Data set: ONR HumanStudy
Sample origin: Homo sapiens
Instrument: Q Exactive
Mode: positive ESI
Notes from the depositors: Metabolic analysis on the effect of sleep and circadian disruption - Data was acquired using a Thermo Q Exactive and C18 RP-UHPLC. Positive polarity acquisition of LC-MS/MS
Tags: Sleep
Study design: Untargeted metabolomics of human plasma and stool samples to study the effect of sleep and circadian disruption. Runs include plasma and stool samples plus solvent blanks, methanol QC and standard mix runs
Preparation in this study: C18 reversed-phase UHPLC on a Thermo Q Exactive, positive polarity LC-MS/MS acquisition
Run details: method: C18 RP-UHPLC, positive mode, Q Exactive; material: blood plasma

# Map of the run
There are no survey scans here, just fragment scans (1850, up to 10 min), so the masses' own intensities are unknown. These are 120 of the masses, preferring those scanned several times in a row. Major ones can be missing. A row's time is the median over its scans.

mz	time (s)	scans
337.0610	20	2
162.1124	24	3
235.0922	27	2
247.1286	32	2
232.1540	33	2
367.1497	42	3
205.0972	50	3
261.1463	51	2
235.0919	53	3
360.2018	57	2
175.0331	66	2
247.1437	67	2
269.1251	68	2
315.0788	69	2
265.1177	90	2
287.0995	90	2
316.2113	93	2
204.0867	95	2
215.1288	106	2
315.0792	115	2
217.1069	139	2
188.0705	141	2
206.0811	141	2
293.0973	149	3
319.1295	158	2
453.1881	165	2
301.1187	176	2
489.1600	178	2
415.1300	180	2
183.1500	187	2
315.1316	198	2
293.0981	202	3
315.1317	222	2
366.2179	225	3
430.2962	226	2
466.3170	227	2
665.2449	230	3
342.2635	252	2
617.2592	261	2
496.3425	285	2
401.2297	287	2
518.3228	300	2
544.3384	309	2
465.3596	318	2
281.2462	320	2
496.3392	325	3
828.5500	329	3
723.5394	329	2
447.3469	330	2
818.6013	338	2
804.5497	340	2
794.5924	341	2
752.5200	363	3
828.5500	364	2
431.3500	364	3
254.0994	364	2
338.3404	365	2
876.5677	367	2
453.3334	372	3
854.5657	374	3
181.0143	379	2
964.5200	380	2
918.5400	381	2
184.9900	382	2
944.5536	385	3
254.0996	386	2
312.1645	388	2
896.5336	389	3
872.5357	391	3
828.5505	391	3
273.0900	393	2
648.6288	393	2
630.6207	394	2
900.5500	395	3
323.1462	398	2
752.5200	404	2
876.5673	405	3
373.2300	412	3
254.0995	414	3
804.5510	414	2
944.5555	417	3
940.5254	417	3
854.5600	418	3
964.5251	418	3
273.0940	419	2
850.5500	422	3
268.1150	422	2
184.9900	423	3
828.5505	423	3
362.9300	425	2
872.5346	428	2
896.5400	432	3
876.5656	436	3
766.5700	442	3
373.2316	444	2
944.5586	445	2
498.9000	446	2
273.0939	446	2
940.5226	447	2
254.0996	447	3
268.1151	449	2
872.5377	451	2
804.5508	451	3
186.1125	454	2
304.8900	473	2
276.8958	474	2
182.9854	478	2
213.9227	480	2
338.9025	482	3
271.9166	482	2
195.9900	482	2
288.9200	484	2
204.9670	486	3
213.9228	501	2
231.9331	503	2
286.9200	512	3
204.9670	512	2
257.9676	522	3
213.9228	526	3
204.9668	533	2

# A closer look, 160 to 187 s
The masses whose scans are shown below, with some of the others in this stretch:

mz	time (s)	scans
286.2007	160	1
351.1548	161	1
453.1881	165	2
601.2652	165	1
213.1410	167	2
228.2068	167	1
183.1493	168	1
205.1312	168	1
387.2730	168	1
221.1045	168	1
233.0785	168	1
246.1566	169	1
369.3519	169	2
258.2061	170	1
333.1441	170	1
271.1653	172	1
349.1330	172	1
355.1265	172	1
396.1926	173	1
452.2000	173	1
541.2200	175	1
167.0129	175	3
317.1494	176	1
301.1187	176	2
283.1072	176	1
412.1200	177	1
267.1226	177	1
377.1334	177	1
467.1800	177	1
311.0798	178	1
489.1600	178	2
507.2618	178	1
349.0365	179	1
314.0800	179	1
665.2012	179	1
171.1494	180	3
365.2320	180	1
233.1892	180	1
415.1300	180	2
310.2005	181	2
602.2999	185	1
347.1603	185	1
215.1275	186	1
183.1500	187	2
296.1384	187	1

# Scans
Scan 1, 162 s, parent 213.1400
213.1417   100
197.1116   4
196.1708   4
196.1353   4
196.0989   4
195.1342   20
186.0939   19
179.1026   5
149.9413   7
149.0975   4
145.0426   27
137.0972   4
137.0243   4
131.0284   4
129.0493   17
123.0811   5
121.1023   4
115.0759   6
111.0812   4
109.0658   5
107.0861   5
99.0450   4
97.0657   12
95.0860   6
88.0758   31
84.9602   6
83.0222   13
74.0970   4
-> Low-mass fragments fit 121.1023 C9H13+, 107.0861 C8H11+, 95.0860 C7H11+, 74.0970 C4H12N+. No formula scored well. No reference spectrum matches.

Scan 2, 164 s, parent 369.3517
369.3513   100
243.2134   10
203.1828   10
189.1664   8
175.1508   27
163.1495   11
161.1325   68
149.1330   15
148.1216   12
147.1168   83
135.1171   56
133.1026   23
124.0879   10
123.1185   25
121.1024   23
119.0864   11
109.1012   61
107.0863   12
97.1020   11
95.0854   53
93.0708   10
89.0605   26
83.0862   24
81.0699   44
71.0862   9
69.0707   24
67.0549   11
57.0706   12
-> Ion formula C27H45+; adduct and structure open. Class: Steroids and steroid derivatives.
Peak assignments:
- 57.0706 C4H9+
- 67.0549 C5H7+
- 69.0707 C5H9+
- 71.0862 C5H11+
- 81.0699 C6H9+
- 83.0862 C6H11+
- 93.0708 C7H9+
- 95.0854 C7H11+
- 97.1020 C7H13+
- 107.0863 C8H11+
- 109.1012 C8H13+
- 119.0864 C9H11+
- 135.1171 C10H15+
- 147.1168 C11H15+
- 149.1330 C11H17+
- 161.1325 C12H17+
- 369.3513 C27H45+ (precursor)

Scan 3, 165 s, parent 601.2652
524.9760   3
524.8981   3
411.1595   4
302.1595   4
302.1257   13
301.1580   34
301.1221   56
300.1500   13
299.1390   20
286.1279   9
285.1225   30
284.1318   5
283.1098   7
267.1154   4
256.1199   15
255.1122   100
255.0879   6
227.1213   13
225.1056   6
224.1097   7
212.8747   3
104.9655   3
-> C33H37N4O7+; most likely C33H36N4O7 as [M+H]+. No structure assigned. Class: Tetrapyrroles and derivatives.
Peak assignments:
- 255.1122 C15H15N2O2+
- 256.1199 C15H16N2O2+•
- 267.1154 C21H15+
- 285.1225 C16H17N2O3+
- 299.1390 C17H19N2O3+
- 300.1500 C20H18N3+
- 301.1221 C21H17O2+
- 301.1580 C22H21O+
- 411.1595 C27H23O4+ (loss of C6H14N4O3)

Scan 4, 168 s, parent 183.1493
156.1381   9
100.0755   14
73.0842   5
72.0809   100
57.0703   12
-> Ion formula C10H19N2O+; adduct and structure open.
Peak assignments:
- 57.0703 C4H9+ (loss of C6H10N2O)
- 72.0809 C4H10N+ (loss of C6H9NO)
- 100.0755 C5H10NO+ (loss of C5H9N)
- 156.1381 C9H18NO+ (loss of HCN)

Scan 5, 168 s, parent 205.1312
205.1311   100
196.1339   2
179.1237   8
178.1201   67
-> Ion formula C10H18N2NaO+; adduct and structure open.
Peak assignments:
- 178.1201 C9H17NNaO+ (loss of HCN)
- 205.1311 C10H18N2NaO+ (precursor)

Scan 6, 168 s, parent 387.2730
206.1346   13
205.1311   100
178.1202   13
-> Ion formula C20H36N4NaO2+; adduct and structure open.
Peak assignments:
- 178.1202 C9H17NNaO+
- 205.1311 C10H18N2NaO+ (loss of C10H18N2O)

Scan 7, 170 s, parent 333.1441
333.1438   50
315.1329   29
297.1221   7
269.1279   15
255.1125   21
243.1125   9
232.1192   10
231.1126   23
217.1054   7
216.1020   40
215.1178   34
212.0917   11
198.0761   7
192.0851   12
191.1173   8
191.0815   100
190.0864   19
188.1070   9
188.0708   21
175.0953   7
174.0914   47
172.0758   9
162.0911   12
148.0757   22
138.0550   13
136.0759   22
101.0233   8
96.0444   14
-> C17H21N2O5+; most likely C17H20N2O5 as [M+H]+. No structure assigned.
Peak assignments:
- 96.0444 C5H6NO+
- 101.0233 C4H5O3+
- 136.0759 C8H10NO+ (loss of C9H11NO4)
- 138.0550 C7H8NO2+ (loss of C10H13NO3)
- 148.0757 C9H10NO+ (loss of C8H11NO4)
- 162.0911 C10H12NO+ (loss of C7H9NO4)
- 172.0758 C11H10NO+ (loss of C6H11NO4)
- 174.0914 C11H12NO+ (loss of C6H9NO4)
- 188.0708 C11H10NO2+ (loss of C6H11NO3)
- 188.1070 C12H14NO+ (loss of C5H7NO4)
- 190.0864 C11H12NO2+ (loss of C6H9NO3)
- 191.0815 C10H11N2O2+ (loss of C7H10O3)
- 191.1173 C11H15N2O+ (loss of C6H6O4)
- 198.0761 C9H12NO4+ (loss of C8H9NO)
- 212.0917 C10H14NO4+ (loss of C7H7NO)
- 215.1178 C13H15N2O+ (loss of C4H6O4)
- 216.1020 C13H14NO2+ (loss of C4H7NO3)
- 231.1126 C13H15N2O2+ (loss of C4H6O3)
- 243.1125 C14H15N2O2+ (loss of C3H6O3)
- 255.1125 C15H15N2O2+ (loss of C2H6O3)
- 269.1279 C16H17N2O2+ (loss of CH2O2 + H2O)
- 297.1221 C17H17N2O3+ (loss of 2 H2O)
- 315.1329 C17H19N2O4+ (loss of H2O)
- 333.1438 C17H21N2O5+ (precursor)

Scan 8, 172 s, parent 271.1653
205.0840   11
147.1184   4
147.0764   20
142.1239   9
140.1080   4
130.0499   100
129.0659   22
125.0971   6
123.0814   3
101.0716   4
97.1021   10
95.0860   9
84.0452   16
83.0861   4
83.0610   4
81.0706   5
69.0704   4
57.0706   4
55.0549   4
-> C13H23N2O4+; most likely C13H22N2O4 as [M+H]+. No structure assigned. Class: Carboxylic acids and derivatives.
Peak assignments:
- 55.0549 C4H7+
- 81.0706 C6H9+ (loss of C7H14N2O4)
- 83.0610 C4H7N2+ (loss of C9H16O4)
- 83.0861 C6H11+ (loss of C7H12N2O4)
- 84.0452 C4H6NO+ (loss of C9H17NO3)
- 95.0860 C7H11+ (loss of C6H12N2O4)
- 97.1021 C7H13+ (loss of C6H10N2O4)
- 101.0716 C4H9N2O+ (loss of C9H14O3)
- 125.0971 C8H13O+ (loss of C5H10N2O3)
- 129.0659 C5H9N2O2+ (loss of C8H14O2)
- 130.0499 C5H8NO3+ (loss of C8H15NO)
- 147.0764 C5H11N2O3+ (loss of C8H12O)

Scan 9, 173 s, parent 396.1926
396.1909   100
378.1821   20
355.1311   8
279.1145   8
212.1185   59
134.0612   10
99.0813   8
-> Neutral losses: H2O to 378.1821. Low-mass fragments fit 99.0813 C6H11O+. No formula scored well. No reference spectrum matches.

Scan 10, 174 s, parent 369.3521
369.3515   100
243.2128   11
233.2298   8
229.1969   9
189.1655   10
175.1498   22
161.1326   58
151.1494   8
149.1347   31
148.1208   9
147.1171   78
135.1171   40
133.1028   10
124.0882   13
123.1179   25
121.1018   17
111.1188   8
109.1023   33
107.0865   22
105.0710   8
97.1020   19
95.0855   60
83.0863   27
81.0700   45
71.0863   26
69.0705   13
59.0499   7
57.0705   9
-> Ion formula C27H45+; adduct and structure open. Class: Steroids and steroid derivatives.
Peak assignments:
- 57.0705 C4H9+
- 69.0705 C5H9+
- 71.0863 C5H11+
- 81.0700 C6H9+
- 83.0863 C6H11+
- 95.0855 C7H11+
- 97.1020 C7H13+
- 107.0865 C8H11+
- 109.1023 C8H13+
- 121.1018 C9H13+
- 123.1179 C9H15+
- 135.1171 C10H15+
- 147.1171 C11H15+
- 161.1326 C12H17+
- 369.3515 C27H45+ (precursor)

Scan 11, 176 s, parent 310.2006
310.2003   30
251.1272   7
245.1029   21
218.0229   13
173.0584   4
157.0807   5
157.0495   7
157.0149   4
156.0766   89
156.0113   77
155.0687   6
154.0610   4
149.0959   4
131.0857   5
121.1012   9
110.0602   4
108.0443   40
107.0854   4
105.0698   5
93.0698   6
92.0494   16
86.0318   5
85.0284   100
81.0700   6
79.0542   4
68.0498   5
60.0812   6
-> acylcarnitine; CAR 10:3; C17H27NO4; [M+H]+. The chain is known only by its carbons and double bonds.
Peak assignments:
- 60.0812 C3H10N+
- 68.0498 C4H6N+
- 81.0700 C6H9+
- 85.0284 C4H5O2+
- 92.0494 C6H6N+
- 93.0698 C7H9+
- 105.0698 C8H9+
- 107.0854 C8H11+
- 108.0443 C6H6NO+
- 121.1012 C9H13+ (loss of C8H15NO4)
- 131.0857 C10H11+ (loss of C7H17NO4)
- 157.0495 C7H9O4+ (loss of C10H19N)
- 251.1272 C14H19O4+ (loss of C3H9N)
- 310.2003 C17H28NO4+ (precursor)

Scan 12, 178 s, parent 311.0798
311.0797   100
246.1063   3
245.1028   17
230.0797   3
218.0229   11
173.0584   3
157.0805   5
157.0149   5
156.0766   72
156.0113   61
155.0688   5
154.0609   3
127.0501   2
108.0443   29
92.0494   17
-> C12H14N4O4S, seen as [M+H]+. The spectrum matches Sulfadimethoxine, COc1cc(NS(=O)(=O)c2ccc(N)cc2)nc(OC)n1 (MSI level 2). Ambiguous: Sulfadoxine (COc1ncnc(NS(=O)(=O)c2ccc(N)cc2)c1OC) fits too. Class: Benzene and substituted derivatives.
Peak assignments:
- 92.0494 C6H6N+
- 108.0443 C6H6NO+
- 127.0501 C5H7N2O2+ (loss of C7H8N2O2S)
- 154.0609 C6H8N3O2+ (loss of C6H7NO2S)
- 156.0113 C6H6NO2S+ (loss of C6H9N3O2)
- 156.0766 C6H10N3O2+ (loss of C6H5NO2S)
- 218.0229 C6H8N3O4S+ (loss of C6H7N)
- 245.1028 C12H13N4O2+ (loss of H2O2S)
- 311.0797 C12H15N4O4S+ (precursor)

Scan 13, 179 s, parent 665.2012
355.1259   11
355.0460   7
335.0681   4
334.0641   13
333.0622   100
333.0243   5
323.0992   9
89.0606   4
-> Candidate ion formulas, none certain: C26H37N2O18+ 0.15. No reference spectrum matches.

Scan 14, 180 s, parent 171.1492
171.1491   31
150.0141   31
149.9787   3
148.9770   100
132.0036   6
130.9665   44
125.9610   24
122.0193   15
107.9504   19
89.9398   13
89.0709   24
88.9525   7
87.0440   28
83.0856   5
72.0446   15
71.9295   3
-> Tentative composition C9H19N2O+. Some main peaks are unassigned, so the spectrum may be mixed.

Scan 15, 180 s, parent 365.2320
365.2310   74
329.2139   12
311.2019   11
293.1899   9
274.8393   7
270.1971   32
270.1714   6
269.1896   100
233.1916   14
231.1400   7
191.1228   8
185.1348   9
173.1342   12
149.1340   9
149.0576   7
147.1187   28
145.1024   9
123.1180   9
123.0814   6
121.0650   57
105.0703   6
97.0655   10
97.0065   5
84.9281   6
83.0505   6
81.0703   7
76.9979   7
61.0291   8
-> Tentative composition C21H33O5+.
Peak assignments:
- 61.0291 C2H5O2+
- 81.0703 C6H9+
- 97.0655 C6H9O+
- 105.0703 C8H9+
- 121.0650 C8H9O+
- 123.0814 C8H11O+
- 269.1896 C19H25O+
- 270.1971 C19H26O+•
- 293.1899 C21H25O+
- 311.2019 C21H27O2+ (loss of 3 H2O)
- 365.2310 C21H33O5+ (precursor)
Possible structures for C21H32O5 [M+H]+ (probability):
- 0.46 20alpha-Dihydrocortisol, CC12CCC(=O)C=C1CCC1C2C(O)CC2(C)C1CCC2(O)C(O)CO
- 0.05 CC12C(=CC(=O)CC1O)CCC1C2CCC2(C)C1CCC2(O)C(O)CO
- 0.49 other

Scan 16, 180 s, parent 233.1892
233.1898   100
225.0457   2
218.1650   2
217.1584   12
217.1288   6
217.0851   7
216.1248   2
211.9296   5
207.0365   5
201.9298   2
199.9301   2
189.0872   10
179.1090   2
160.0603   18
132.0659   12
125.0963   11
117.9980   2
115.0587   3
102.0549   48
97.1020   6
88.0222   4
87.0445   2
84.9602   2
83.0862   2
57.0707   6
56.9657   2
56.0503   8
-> Tentative composition C16H25O+. The call may need more than this one scan.

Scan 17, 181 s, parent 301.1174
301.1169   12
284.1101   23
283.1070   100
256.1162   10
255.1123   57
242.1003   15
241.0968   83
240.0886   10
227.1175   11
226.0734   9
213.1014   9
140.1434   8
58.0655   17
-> C16H17N2O4+; most likely C16H16N2O4 as [M+H]+. No structure assigned.
Peak assignments:
- 58.0655 C3H8N+
- 213.1014 C13H13N2O+ (loss of C3H4O3)
- 227.1175 C14H15N2O+ (loss of C2H2O3)
- 241.0968 C14H13N2O2+ (loss of C2H4O2)
- 255.1123 C15H15N2O2+ (loss of CH2O2)
- 283.1070 C16H15N2O3+ (loss of H2O)
- 301.1169 C16H17N2O4+ (precursor)

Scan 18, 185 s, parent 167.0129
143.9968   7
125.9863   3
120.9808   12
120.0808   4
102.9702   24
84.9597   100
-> Reads as inorganic or metal-containing ion.

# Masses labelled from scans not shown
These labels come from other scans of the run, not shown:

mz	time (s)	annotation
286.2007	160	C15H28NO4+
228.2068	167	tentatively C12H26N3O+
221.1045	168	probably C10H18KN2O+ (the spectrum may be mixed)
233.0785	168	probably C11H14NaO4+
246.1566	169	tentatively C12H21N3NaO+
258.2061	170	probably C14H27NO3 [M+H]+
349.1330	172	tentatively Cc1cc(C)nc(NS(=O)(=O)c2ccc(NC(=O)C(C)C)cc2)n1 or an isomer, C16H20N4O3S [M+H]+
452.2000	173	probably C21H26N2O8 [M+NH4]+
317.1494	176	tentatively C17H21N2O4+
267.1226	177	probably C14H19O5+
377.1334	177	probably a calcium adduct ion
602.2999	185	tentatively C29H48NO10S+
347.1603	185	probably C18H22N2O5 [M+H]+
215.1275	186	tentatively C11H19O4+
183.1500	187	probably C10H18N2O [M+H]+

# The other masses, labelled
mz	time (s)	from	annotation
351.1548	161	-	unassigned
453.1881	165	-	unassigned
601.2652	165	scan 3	probably C33H36N4O7 [M+H]+
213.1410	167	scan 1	unassigned
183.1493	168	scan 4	C10H19N2O+
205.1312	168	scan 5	C10H18N2NaO+
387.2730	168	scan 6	C20H36N4NaO2+
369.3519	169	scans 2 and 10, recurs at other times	C27H45+ (perhaps background, or a peak's tail)
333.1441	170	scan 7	probably C17H20N2O5 [M+H]+
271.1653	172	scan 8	probably C13H22N2O4 [M+H]+
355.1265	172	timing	probably [M+Na]+ of the molecule that gives 333.1441 (C17H20N2O5)
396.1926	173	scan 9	unassigned
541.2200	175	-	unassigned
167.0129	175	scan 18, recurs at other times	probably an inorganic or metal-containing ion (perhaps background, or a peak's tail)
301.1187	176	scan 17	probably C16H16N2O4 [M+H]+
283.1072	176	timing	probably [M+H-H2O]+ of the molecule that gives 301.1187 (C16H16N2O4)
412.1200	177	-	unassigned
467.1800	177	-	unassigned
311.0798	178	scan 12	putatively Sulfadimethoxine or an isomer, C12H14N4O4S [M+H]+, often an added standard
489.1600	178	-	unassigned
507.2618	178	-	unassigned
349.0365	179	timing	probably [M+K]+ of the molecule that gives 311.0798 (putatively Sulfadimethoxine or an isomer), often an added standard
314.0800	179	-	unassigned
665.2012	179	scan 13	unassigned
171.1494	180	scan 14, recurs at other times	tentatively C9H19N2O+ (the spectrum may be mixed) (perhaps background, or a peak's tail)
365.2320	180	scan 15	tentatively C21H33O5+
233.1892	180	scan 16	tentatively C16H25O+
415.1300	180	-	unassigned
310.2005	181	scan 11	CAR 10:3, C17H27NO4 [M+H]+
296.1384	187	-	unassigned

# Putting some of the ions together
- At 170 s, 2 masses probably come from one molecule, C17H20N2O5: 333.1441 [M+H]+ and 355.1265 [M+Na]+.
- At 176 s, 2 masses probably come from one molecule, C16H16N2O4: 301.1187 [M+H]+ and 283.1072 [M+H-H2O]+.
- At 178 s, 2 masses probably come from one molecule, putatively Sulfadimethoxine or an isomer (C12H14N4O4S), often an added standard: 311.0798 [M+H]+ and 349.0365 [M+K]+.